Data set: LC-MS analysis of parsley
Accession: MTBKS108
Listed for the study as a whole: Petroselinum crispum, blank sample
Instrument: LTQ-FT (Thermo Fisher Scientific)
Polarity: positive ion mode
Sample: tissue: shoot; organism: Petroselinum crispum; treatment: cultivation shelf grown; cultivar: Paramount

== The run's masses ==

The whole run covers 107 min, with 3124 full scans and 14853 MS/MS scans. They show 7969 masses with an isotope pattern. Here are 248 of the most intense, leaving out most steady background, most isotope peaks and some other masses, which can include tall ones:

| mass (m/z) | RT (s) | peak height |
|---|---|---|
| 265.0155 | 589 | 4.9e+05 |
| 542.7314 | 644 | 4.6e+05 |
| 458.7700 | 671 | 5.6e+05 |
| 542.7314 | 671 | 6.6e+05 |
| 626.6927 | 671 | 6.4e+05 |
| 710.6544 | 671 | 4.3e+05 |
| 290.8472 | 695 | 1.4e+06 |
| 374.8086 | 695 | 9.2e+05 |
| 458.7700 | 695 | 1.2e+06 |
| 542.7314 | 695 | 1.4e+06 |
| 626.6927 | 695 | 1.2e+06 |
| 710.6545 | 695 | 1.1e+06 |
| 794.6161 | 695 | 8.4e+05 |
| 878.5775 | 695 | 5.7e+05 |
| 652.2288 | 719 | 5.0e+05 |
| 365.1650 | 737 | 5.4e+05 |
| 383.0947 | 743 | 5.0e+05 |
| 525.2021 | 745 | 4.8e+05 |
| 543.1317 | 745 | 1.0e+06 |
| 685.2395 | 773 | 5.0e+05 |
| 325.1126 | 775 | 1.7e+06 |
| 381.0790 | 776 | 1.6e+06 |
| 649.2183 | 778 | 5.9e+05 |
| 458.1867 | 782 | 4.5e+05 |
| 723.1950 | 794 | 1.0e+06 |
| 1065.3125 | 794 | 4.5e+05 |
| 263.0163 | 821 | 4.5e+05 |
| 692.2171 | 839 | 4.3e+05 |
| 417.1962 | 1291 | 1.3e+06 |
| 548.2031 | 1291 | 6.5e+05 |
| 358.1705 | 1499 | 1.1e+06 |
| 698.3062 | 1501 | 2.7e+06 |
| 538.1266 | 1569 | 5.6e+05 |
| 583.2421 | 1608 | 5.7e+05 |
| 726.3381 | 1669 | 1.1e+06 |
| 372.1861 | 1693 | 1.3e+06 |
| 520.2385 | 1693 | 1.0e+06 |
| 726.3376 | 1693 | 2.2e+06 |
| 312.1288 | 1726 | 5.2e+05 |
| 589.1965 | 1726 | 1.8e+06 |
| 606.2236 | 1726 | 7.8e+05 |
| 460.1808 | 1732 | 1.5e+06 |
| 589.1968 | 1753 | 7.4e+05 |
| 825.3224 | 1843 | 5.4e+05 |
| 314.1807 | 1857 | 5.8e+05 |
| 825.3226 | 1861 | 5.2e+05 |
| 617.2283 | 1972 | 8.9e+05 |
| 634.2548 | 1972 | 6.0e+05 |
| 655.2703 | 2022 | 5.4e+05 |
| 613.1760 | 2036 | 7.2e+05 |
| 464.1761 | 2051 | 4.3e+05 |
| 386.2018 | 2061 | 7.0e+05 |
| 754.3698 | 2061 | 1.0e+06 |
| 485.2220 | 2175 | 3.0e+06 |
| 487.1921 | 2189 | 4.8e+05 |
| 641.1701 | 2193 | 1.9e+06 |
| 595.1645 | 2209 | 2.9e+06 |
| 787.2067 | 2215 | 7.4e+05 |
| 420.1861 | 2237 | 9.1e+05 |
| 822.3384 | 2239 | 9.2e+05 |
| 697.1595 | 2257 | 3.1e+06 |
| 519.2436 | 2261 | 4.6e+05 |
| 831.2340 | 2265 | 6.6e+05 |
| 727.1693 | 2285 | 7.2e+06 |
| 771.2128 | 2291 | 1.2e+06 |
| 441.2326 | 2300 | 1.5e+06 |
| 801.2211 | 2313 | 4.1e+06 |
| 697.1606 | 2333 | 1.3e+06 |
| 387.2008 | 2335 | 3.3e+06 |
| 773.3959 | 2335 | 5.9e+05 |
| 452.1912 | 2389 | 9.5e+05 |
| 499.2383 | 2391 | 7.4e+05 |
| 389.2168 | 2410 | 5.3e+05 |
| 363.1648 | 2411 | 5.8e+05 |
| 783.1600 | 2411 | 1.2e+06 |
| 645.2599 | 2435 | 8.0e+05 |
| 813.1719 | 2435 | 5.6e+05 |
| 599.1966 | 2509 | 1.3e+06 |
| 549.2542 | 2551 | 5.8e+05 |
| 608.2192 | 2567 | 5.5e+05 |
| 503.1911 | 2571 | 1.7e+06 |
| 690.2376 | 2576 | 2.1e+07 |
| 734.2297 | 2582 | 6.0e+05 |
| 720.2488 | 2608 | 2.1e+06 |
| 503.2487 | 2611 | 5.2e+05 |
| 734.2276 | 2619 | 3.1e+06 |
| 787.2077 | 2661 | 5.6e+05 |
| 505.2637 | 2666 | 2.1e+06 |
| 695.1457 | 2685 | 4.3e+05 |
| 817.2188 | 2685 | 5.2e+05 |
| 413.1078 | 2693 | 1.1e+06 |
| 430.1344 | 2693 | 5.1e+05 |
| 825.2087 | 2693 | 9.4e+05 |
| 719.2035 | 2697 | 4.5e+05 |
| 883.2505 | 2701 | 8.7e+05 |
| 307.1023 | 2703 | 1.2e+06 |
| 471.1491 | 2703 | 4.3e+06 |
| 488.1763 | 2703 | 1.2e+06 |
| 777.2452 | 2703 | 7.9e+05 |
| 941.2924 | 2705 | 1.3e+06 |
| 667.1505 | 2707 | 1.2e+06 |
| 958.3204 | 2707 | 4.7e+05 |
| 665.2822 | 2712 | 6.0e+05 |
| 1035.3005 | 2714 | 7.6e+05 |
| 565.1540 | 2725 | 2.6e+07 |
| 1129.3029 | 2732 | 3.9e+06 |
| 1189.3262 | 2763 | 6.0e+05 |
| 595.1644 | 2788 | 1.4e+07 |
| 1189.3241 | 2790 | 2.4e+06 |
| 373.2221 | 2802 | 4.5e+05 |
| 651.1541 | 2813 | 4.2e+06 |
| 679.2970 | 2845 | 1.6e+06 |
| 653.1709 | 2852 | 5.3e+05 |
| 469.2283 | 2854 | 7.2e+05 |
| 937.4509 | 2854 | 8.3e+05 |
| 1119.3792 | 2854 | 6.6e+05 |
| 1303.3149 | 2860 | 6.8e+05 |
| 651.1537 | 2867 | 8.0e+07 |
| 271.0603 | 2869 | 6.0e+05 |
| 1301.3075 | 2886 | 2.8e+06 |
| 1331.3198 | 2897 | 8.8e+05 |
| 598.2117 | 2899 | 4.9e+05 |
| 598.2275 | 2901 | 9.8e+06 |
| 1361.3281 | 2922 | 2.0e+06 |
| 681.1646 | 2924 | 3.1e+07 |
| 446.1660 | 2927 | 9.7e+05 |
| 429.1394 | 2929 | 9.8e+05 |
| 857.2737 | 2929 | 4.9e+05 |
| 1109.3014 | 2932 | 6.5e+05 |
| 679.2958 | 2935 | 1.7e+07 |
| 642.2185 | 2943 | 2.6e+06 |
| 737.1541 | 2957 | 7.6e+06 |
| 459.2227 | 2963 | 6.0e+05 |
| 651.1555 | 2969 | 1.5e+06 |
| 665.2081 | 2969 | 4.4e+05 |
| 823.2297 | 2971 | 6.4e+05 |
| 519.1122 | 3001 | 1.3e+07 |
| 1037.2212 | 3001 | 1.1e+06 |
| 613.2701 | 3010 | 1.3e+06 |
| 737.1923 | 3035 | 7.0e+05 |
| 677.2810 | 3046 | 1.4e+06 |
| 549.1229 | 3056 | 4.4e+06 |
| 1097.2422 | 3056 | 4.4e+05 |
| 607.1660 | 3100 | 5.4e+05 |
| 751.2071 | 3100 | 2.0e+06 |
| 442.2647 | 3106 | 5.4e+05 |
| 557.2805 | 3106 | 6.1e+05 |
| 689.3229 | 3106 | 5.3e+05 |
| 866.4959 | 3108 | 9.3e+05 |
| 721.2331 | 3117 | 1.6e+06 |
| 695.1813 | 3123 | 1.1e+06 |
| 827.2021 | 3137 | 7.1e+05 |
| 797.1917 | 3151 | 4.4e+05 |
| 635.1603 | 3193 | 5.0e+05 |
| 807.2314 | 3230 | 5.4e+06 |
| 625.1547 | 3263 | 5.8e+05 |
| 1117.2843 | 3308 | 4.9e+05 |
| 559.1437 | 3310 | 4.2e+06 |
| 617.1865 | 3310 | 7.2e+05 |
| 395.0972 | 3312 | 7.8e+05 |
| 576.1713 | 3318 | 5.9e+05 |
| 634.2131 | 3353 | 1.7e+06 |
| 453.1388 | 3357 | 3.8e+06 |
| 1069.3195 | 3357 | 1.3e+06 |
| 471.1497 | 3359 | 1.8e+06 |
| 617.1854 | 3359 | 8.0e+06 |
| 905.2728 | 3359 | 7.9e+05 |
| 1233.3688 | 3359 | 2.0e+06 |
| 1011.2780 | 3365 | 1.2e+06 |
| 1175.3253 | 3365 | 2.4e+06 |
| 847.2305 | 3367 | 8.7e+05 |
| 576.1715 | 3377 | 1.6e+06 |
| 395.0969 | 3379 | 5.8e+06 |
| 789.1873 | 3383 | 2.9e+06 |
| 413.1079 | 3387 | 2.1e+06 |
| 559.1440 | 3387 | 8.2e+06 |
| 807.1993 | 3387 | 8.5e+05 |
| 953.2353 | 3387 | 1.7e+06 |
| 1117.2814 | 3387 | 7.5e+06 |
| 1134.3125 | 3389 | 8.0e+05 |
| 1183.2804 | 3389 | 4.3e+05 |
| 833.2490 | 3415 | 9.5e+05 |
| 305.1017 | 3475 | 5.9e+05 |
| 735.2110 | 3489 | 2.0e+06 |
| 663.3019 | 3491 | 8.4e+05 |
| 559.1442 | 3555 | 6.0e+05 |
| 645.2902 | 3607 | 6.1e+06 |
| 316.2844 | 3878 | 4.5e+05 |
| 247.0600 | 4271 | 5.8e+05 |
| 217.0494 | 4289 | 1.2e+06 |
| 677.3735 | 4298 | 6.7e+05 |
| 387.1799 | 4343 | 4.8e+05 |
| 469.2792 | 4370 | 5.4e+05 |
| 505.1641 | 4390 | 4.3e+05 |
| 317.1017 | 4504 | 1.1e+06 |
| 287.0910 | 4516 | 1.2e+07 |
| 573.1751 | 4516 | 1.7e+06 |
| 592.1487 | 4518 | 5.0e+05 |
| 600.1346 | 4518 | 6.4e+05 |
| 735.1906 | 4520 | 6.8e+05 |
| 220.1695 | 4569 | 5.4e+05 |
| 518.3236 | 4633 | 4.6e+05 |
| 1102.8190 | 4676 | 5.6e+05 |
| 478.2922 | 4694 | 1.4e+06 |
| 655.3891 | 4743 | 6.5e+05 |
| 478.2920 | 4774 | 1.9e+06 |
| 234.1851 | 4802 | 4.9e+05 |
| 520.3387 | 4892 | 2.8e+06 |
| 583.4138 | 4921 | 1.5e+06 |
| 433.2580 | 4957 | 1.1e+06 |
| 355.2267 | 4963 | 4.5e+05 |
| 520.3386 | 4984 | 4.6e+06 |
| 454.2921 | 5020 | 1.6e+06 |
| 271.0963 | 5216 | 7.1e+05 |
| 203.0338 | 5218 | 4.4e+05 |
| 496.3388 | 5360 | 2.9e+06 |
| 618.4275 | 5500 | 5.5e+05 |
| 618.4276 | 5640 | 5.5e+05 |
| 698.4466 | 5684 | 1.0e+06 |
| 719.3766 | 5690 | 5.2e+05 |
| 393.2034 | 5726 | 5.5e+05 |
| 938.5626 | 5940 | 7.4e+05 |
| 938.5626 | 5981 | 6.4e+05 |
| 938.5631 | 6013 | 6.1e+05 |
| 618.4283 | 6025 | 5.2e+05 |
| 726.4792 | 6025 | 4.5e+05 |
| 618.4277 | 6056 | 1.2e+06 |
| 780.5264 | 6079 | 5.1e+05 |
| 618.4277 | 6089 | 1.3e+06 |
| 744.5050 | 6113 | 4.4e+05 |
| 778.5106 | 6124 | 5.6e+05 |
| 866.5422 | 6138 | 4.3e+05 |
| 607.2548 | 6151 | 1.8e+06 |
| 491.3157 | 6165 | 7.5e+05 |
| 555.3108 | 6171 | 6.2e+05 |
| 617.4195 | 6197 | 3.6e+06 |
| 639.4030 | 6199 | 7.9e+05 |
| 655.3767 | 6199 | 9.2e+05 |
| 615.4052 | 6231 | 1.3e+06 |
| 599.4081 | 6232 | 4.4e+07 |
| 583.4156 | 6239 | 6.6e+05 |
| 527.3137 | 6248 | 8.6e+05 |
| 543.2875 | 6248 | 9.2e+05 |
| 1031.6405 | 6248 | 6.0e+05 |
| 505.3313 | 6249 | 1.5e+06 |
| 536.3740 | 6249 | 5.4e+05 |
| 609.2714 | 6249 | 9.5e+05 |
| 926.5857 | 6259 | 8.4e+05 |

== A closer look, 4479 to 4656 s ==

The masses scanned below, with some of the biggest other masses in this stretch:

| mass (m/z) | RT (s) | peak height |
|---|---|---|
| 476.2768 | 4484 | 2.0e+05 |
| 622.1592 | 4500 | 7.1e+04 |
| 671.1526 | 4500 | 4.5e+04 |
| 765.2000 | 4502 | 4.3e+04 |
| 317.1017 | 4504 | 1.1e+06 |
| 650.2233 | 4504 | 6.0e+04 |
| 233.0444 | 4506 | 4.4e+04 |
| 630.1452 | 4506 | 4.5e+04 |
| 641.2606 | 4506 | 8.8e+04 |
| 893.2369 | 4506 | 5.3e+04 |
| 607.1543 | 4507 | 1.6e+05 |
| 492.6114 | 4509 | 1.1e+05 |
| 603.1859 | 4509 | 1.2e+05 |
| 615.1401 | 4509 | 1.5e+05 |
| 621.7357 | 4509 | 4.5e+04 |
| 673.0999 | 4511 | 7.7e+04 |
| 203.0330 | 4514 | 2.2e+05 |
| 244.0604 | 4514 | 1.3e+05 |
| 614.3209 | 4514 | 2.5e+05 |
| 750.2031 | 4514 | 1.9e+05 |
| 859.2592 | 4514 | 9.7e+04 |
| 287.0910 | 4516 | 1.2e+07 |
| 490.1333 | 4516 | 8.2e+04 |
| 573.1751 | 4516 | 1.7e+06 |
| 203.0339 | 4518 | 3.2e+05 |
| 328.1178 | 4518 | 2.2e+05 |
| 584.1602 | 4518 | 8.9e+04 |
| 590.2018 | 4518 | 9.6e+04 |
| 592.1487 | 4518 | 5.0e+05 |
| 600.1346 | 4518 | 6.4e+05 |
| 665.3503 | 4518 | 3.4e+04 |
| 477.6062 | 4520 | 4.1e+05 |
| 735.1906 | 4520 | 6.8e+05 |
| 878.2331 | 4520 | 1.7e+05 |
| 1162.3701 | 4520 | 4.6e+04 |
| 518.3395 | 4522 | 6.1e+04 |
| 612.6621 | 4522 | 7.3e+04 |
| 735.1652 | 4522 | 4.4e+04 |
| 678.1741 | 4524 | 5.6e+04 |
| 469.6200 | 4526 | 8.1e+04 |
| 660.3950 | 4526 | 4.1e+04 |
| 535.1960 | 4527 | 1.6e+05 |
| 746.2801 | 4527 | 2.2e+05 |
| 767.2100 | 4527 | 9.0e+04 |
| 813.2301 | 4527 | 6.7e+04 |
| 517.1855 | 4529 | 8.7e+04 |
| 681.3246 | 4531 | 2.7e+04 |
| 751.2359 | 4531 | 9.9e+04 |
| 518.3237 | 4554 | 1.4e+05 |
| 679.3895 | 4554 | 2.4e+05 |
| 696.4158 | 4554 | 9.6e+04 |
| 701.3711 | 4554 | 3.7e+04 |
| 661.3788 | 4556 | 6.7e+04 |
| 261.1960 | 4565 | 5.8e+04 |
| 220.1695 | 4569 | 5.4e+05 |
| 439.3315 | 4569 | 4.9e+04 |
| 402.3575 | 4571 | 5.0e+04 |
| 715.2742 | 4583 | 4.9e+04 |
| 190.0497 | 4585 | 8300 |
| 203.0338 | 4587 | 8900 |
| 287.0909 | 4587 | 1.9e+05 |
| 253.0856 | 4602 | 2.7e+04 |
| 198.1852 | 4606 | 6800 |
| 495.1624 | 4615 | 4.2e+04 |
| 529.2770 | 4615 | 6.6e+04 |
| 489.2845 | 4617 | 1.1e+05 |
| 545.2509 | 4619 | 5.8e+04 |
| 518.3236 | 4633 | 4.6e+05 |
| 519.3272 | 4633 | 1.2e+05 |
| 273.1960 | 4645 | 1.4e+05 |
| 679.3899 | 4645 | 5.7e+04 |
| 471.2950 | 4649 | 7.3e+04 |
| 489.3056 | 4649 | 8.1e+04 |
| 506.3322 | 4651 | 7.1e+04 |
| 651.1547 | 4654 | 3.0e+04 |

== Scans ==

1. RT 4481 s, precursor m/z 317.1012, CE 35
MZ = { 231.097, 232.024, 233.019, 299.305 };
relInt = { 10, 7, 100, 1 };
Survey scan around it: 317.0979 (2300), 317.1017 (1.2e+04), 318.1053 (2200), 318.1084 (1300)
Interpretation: Composition C17H17O6+; not identified further. A better scan would help confirm this. Some main peaks are unassigned, so the spectrum may be mixed.

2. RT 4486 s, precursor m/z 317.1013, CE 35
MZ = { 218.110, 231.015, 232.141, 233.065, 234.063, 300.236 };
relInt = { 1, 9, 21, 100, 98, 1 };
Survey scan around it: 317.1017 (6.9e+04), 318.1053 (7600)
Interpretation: Composition C17H17O6+; not identified further. A better scan would help confirm this. Some main peaks are unassigned, so the spectrum may be mixed.

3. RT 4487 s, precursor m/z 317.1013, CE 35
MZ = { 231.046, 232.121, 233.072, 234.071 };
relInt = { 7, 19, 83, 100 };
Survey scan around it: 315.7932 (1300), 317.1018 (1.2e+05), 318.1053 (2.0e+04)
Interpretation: Composition C17H17O6+; not identified further. A better scan would help confirm this. Some main peaks are unassigned, so the spectrum may be mixed.

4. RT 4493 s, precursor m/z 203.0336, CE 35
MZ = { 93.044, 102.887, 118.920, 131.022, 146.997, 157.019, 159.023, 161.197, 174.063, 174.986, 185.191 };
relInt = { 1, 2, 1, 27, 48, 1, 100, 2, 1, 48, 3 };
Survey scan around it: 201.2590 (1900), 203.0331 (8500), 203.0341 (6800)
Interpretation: Ion formula probably C11H7O4+. A better scan would help confirm this. Some main peaks are unassigned, so the spectrum may be mixed.

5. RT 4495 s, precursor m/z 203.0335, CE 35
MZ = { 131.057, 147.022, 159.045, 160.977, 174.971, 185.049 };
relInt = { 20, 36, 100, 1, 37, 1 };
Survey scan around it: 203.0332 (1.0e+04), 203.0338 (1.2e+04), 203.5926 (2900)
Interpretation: Losses from the precursor: CO2 to 159.045. Ion formula probably C11H7O4+. Estimated probability 0.82. The spectrum may be mixed.
Possible structures for C11H6O4 [M+H]+ (probability):
  Bergaptol, O=c1ccc2c(O)c3ccoc3cc2o1, p=0.45
  something else, p=0.55

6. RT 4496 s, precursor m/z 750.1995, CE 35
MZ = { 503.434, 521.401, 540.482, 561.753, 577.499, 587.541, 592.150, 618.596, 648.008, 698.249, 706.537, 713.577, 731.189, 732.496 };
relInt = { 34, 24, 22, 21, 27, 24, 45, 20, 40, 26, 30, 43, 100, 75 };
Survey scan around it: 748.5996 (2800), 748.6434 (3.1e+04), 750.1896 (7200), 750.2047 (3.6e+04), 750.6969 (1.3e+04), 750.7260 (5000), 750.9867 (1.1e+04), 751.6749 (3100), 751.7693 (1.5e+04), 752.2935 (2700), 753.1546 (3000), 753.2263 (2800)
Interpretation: Reads as multiply charged ion. Another ion of the same compound would help confirm this. Estimated probability 0.90. The spectrum may be mixed.

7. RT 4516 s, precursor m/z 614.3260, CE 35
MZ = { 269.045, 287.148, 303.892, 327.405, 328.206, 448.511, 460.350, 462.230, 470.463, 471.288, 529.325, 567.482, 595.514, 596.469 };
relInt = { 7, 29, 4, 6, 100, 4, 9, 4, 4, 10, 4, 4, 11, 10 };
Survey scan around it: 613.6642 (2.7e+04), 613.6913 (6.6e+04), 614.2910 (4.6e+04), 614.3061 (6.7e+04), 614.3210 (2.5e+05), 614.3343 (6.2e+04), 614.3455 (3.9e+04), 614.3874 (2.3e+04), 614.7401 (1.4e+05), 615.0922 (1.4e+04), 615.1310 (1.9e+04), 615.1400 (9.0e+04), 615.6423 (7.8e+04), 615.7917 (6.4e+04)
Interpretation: Tentative formulas, best first: C33H48N3O6S+, score 0.08. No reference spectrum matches. The spectrum may be mixed.

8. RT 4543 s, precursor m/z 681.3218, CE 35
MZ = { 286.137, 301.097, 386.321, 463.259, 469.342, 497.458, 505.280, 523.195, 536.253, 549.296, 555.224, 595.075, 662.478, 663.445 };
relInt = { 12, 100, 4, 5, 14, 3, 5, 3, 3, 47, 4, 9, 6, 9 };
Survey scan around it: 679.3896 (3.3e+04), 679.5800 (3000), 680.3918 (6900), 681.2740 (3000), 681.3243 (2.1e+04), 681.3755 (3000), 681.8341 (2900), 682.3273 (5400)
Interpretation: Tentative formulas, best first: C25H53N4O15S+, score 0.44. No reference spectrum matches.

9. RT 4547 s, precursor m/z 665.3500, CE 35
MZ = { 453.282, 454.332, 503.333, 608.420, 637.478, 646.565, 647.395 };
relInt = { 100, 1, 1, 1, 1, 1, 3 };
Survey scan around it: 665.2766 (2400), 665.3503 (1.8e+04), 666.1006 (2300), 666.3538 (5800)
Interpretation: Tentative formulas, best first: C33H54NaO12+, score 0.28. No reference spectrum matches.

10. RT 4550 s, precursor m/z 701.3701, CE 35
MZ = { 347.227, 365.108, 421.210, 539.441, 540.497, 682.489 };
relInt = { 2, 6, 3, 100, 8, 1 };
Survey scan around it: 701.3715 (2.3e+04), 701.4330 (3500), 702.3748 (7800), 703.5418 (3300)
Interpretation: Tentative formulas, best first: C37H60NaO7P2+, score 0.11. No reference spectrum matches.

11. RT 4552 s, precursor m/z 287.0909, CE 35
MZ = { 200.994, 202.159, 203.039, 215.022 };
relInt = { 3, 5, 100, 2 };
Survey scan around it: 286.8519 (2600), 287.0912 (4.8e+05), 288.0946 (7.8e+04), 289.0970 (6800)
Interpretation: Ion formula probably C16H15O5+. A better scan would help confirm this. Some main peaks are unassigned, so the spectrum may be mixed.

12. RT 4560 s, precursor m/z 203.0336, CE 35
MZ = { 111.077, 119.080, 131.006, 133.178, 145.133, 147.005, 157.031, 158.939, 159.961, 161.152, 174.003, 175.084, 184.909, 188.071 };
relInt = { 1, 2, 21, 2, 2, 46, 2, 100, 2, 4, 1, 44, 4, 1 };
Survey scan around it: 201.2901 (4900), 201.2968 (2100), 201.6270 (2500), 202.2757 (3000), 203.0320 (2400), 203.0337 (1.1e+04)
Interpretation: Reads as inorganic or metal-containing ion. A better scan would help confirm this. Estimated probability 0.78.

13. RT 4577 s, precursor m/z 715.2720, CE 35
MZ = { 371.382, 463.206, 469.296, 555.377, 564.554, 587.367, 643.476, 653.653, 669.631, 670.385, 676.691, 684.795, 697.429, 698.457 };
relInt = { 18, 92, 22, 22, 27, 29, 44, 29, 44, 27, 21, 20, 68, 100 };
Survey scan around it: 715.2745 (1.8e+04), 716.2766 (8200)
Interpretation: Ion formula probably C38H44NaO12+. Some main peaks are unassigned, so the spectrum may be mixed.

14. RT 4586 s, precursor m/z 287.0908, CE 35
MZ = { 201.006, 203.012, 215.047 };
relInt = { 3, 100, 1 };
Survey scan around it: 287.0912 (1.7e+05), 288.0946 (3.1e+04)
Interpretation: Ion formula probably C16H15O5+. A better scan would help confirm this. Estimated probability 0.70.
Possible structures for C16H14O5 [M+H]+ (probability):
  Oxypeucedanin, CC1(C)OC1COc1c2ccoc2cc2oc(=O)ccc12, p=0.16
  something else, p=0.84

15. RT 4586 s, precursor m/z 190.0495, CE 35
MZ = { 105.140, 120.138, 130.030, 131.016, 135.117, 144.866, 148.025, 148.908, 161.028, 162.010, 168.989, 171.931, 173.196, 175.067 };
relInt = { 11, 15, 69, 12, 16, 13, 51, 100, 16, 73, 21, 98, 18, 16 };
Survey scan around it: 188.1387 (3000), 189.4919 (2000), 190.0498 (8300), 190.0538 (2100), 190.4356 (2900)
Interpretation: Losses from the precursor: C2H4O2 to 130.030. No formula scored well. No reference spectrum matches.

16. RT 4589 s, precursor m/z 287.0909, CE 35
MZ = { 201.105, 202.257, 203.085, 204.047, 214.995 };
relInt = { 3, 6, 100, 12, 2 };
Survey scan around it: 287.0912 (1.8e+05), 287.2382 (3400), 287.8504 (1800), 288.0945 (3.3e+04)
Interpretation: Ion formula probably C16H15O5+. A better scan would help confirm this.

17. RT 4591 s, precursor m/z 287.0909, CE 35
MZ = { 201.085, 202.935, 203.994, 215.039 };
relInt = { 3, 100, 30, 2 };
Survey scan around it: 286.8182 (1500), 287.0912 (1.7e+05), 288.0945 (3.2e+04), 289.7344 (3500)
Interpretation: Ion formula probably C16H15O5+. A better scan would help confirm this. Some main peaks are unassigned, so the spectrum may be mixed.

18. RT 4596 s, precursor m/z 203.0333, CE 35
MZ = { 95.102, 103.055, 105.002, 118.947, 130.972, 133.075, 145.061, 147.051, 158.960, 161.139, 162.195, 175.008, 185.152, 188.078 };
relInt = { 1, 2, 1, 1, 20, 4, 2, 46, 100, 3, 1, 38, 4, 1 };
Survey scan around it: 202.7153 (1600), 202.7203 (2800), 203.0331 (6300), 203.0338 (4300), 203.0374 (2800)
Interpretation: Reads as inorganic or metal-containing ion. A better scan would help confirm this. Estimated probability 0.78. The spectrum may be mixed.

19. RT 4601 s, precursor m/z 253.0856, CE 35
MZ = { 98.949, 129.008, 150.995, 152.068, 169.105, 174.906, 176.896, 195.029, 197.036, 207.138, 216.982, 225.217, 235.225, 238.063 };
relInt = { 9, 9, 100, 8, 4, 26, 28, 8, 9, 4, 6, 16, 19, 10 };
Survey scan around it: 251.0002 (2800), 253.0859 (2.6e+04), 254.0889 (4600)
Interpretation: Ion formula probably C16H13O3+. A better scan would help confirm this. Some main peaks are unassigned, so the spectrum may be mixed.

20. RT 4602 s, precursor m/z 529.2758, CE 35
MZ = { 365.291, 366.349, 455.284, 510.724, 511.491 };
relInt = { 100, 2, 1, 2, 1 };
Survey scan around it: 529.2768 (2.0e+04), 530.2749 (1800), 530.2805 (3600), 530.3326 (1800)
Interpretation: Tentative formulas, best first: C25H41N2O10+, score 0.38; C23H46O11P+, score 0.28. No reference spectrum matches.

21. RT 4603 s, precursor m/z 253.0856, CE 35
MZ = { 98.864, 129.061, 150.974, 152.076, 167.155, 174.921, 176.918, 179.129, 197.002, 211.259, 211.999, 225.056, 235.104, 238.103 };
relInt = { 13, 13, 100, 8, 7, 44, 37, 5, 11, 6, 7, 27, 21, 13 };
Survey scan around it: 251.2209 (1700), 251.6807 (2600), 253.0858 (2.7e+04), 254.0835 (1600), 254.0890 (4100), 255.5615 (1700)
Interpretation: Ion formula probably C16H13O3+. A better scan would help confirm this. Some main peaks are unassigned, so the spectrum may be mixed.

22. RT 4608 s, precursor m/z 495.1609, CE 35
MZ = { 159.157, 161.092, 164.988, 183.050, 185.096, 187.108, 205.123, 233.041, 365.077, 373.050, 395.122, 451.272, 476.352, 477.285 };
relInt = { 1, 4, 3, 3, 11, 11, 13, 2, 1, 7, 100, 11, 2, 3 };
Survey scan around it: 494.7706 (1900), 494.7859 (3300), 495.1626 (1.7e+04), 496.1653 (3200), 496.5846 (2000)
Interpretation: Tentative formulas, best first: C22H27N2O11+, score 0.81. Top candidate: [M+H]+ of C22H26N2O11. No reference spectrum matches.

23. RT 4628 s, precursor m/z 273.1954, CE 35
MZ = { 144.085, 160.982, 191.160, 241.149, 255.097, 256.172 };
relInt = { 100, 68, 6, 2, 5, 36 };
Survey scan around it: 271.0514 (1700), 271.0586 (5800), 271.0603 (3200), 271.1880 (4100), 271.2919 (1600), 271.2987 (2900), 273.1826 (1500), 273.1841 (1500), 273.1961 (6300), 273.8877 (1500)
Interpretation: Tentatively C7:0 Tryptamine, CCCCCCC(=O)NCCc1c[nH]c2ccccc12 or a related isomer (C17H24N2O, [M+H]+). This structure is predicted, not taken from a compound database. Some main peaks are unassigned, so the spectrum may be mixed.

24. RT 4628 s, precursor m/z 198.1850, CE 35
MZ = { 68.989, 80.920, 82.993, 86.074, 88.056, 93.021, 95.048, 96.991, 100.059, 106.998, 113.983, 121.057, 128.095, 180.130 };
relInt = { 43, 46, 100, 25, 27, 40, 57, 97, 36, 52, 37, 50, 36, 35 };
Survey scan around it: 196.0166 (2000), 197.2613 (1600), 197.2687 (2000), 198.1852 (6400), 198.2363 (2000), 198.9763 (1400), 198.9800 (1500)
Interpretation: Ion formula probably C12H24NO+. A better scan would help confirm this. Some main peaks are unassigned, so the spectrum may be mixed.

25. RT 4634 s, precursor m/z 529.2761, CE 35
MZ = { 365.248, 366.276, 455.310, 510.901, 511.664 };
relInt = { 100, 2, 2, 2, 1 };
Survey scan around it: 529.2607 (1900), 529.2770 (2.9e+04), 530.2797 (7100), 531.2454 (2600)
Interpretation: Tentative formulas, best first: C28H42NaO8+, score 0.14. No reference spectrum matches.

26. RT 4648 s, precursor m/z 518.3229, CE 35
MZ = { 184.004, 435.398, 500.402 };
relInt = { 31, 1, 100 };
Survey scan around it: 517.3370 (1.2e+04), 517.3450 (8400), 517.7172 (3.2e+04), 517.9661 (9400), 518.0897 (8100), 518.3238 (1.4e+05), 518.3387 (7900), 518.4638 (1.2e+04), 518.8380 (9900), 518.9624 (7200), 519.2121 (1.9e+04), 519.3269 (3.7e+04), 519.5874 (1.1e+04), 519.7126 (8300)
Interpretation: Ion formula probably C26H49NO7P+. A better scan would help confirm this. Some main peaks are unassigned, so the spectrum may be mixed.

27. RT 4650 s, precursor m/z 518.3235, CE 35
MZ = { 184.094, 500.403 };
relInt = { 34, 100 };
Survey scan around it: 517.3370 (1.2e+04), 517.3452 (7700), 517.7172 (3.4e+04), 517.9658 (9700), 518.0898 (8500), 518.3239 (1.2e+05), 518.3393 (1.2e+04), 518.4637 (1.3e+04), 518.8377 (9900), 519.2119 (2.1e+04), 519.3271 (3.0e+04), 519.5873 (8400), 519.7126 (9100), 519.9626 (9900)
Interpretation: Ion formula probably C26H49NO7P+. A better scan would help confirm this. Some main peaks are unassigned, so the spectrum may be mixed. The spectrum may be mixed.

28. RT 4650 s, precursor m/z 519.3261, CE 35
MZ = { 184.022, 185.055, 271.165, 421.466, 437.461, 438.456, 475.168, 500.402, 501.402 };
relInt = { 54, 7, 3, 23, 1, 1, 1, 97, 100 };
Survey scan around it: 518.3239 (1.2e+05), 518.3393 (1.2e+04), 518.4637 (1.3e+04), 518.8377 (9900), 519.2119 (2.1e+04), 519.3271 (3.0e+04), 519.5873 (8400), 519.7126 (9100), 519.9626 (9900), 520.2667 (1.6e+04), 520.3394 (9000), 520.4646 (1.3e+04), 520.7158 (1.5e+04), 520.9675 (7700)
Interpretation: Ion formula probably C26H49NO7P+. The selected precursor is its M+1 isotope peak. The spectrum may be mixed.

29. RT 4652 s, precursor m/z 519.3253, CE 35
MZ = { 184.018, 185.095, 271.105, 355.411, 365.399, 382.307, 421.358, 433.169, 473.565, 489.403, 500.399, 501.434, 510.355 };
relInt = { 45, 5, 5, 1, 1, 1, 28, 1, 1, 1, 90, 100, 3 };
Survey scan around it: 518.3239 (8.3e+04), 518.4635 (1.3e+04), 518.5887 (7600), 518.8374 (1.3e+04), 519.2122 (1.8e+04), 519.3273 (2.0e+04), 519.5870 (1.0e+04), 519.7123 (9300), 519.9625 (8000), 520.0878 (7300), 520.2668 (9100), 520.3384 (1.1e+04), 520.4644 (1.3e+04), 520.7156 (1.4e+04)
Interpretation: Ion formula probably C26H49NO7P+. The selected precursor is its M+1 isotope peak. The spectrum may be mixed.

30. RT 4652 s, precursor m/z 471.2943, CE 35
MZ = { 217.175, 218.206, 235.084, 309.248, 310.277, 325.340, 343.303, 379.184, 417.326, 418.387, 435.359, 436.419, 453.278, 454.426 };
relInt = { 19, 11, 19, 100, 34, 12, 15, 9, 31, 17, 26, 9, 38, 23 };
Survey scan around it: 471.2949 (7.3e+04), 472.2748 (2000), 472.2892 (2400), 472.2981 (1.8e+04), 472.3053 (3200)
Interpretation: Ion formula probably C25H43O8+. Some main peaks are unassigned, so the spectrum may be mixed.

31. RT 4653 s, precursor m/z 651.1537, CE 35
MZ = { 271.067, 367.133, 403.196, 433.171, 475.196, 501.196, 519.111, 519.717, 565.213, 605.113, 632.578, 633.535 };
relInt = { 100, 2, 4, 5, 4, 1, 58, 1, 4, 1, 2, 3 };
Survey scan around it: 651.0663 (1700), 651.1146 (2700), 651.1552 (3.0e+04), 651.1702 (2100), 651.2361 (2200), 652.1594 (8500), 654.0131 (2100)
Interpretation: Losses from the precursor: C5H8O4 to 519.111. Tentative formulas, best first: C23H32N4O16P+, score 0.08. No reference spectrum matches.

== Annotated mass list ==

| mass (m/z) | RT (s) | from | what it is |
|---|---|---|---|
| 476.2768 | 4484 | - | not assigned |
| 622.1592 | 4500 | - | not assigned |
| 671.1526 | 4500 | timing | probably [2M+K]+ of the molecule that gives 317.1017 (C17H16O6) |
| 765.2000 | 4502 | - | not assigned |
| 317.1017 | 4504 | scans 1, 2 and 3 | probably C17H17O6+ (the spectrum may be mixed), which with 650.2233 and 671.1526 fits [M+H]+ of C17H16O6 |
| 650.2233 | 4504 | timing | probably [2M+NH4]+ of the molecule that gives 317.1017 (C17H16O6) |
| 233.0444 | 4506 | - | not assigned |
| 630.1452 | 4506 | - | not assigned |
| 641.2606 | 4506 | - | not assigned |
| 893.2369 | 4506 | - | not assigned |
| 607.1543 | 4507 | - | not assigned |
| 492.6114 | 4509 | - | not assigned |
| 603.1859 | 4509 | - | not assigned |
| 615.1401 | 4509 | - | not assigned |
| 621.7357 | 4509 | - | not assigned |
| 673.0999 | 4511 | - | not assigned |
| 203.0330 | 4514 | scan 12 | probably an inorganic or metal-containing ion |
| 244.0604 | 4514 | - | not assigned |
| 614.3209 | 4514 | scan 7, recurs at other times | not assigned (perhaps background, or a peak's tail) |
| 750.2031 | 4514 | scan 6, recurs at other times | probably a multiply charged ion (perhaps background, or a peak's tail) |
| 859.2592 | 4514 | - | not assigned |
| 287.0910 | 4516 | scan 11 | tentatively C16H15O5+ (the spectrum may be mixed), which with 573.1751 and 590.2018 fits [M+H]+ of C16H14O5 |
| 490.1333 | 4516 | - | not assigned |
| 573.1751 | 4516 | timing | probably [2M+H]+ of the molecule that gives 287.0910 (tentatively C16H14O5) |
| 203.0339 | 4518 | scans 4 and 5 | tentatively C11H7O4+ (the spectrum may be mixed) |
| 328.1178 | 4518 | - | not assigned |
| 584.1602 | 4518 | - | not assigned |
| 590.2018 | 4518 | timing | probably [2M+NH4]+ of the molecule that gives 287.0910 (tentatively C16H14O5) |
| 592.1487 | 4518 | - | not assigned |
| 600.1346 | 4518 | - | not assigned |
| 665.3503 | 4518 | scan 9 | not assigned |
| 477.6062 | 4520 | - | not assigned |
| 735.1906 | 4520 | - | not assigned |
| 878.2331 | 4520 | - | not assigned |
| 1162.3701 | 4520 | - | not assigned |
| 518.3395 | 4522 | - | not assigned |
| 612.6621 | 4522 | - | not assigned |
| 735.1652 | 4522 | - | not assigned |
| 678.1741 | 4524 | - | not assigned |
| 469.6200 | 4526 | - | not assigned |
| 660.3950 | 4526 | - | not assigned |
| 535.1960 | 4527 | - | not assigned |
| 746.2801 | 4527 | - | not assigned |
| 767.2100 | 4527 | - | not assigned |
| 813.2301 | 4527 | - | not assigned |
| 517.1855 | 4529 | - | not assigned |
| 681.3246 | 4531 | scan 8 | not assigned |
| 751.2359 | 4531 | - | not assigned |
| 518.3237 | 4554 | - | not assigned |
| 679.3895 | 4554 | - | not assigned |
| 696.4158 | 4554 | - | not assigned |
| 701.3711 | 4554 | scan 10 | not assigned |
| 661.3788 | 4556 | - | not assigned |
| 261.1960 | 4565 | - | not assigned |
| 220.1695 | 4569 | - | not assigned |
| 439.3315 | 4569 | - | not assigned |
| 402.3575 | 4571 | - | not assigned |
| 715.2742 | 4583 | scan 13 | tentatively C38H44NaO12+ (the spectrum may be mixed) |
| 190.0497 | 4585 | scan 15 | not assigned |
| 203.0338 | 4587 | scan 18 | probably an inorganic or metal-containing ion |
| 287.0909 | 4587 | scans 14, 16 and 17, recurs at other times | tentatively C16H15O5+ (perhaps background, or a peak's tail) |
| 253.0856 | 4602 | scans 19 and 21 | tentatively C16H13O3+ (the spectrum may be mixed) |
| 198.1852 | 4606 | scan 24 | tentatively C12H24NO+ (the spectrum may be mixed) |
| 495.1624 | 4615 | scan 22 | not assigned |
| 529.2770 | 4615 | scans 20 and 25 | not assigned |
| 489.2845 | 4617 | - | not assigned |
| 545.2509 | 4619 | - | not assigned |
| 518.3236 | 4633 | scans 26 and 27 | tentatively C26H49NO7P+ (the spectrum may be mixed) |
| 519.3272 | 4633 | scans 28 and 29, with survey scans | probably an isotope peak of 518.3236 |
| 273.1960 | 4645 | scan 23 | tentatively C7:0 Tryptamine or an isomer, C17H24N2O [M+H]+ (the spectrum may be mixed) |
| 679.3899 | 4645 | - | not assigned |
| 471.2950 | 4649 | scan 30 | tentatively C25H43O8+ (the spectrum may be mixed) |
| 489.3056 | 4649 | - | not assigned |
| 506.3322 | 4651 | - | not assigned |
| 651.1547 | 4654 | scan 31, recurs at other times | not assigned (perhaps background, or a peak's tail) |

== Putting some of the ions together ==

- At 4504 s, 3 masses probably come from one molecule, C17H16O6: 317.1017 [M+H]+, 650.2233 [2M+NH4]+ and 671.1526 [2M+K]+.
- At 4516 s, 3 masses probably come from one molecule, C16H14O5: 287.0910 [M+H]+, 573.1751 [2M+H]+ and 590.2018 [2M+NH4]+.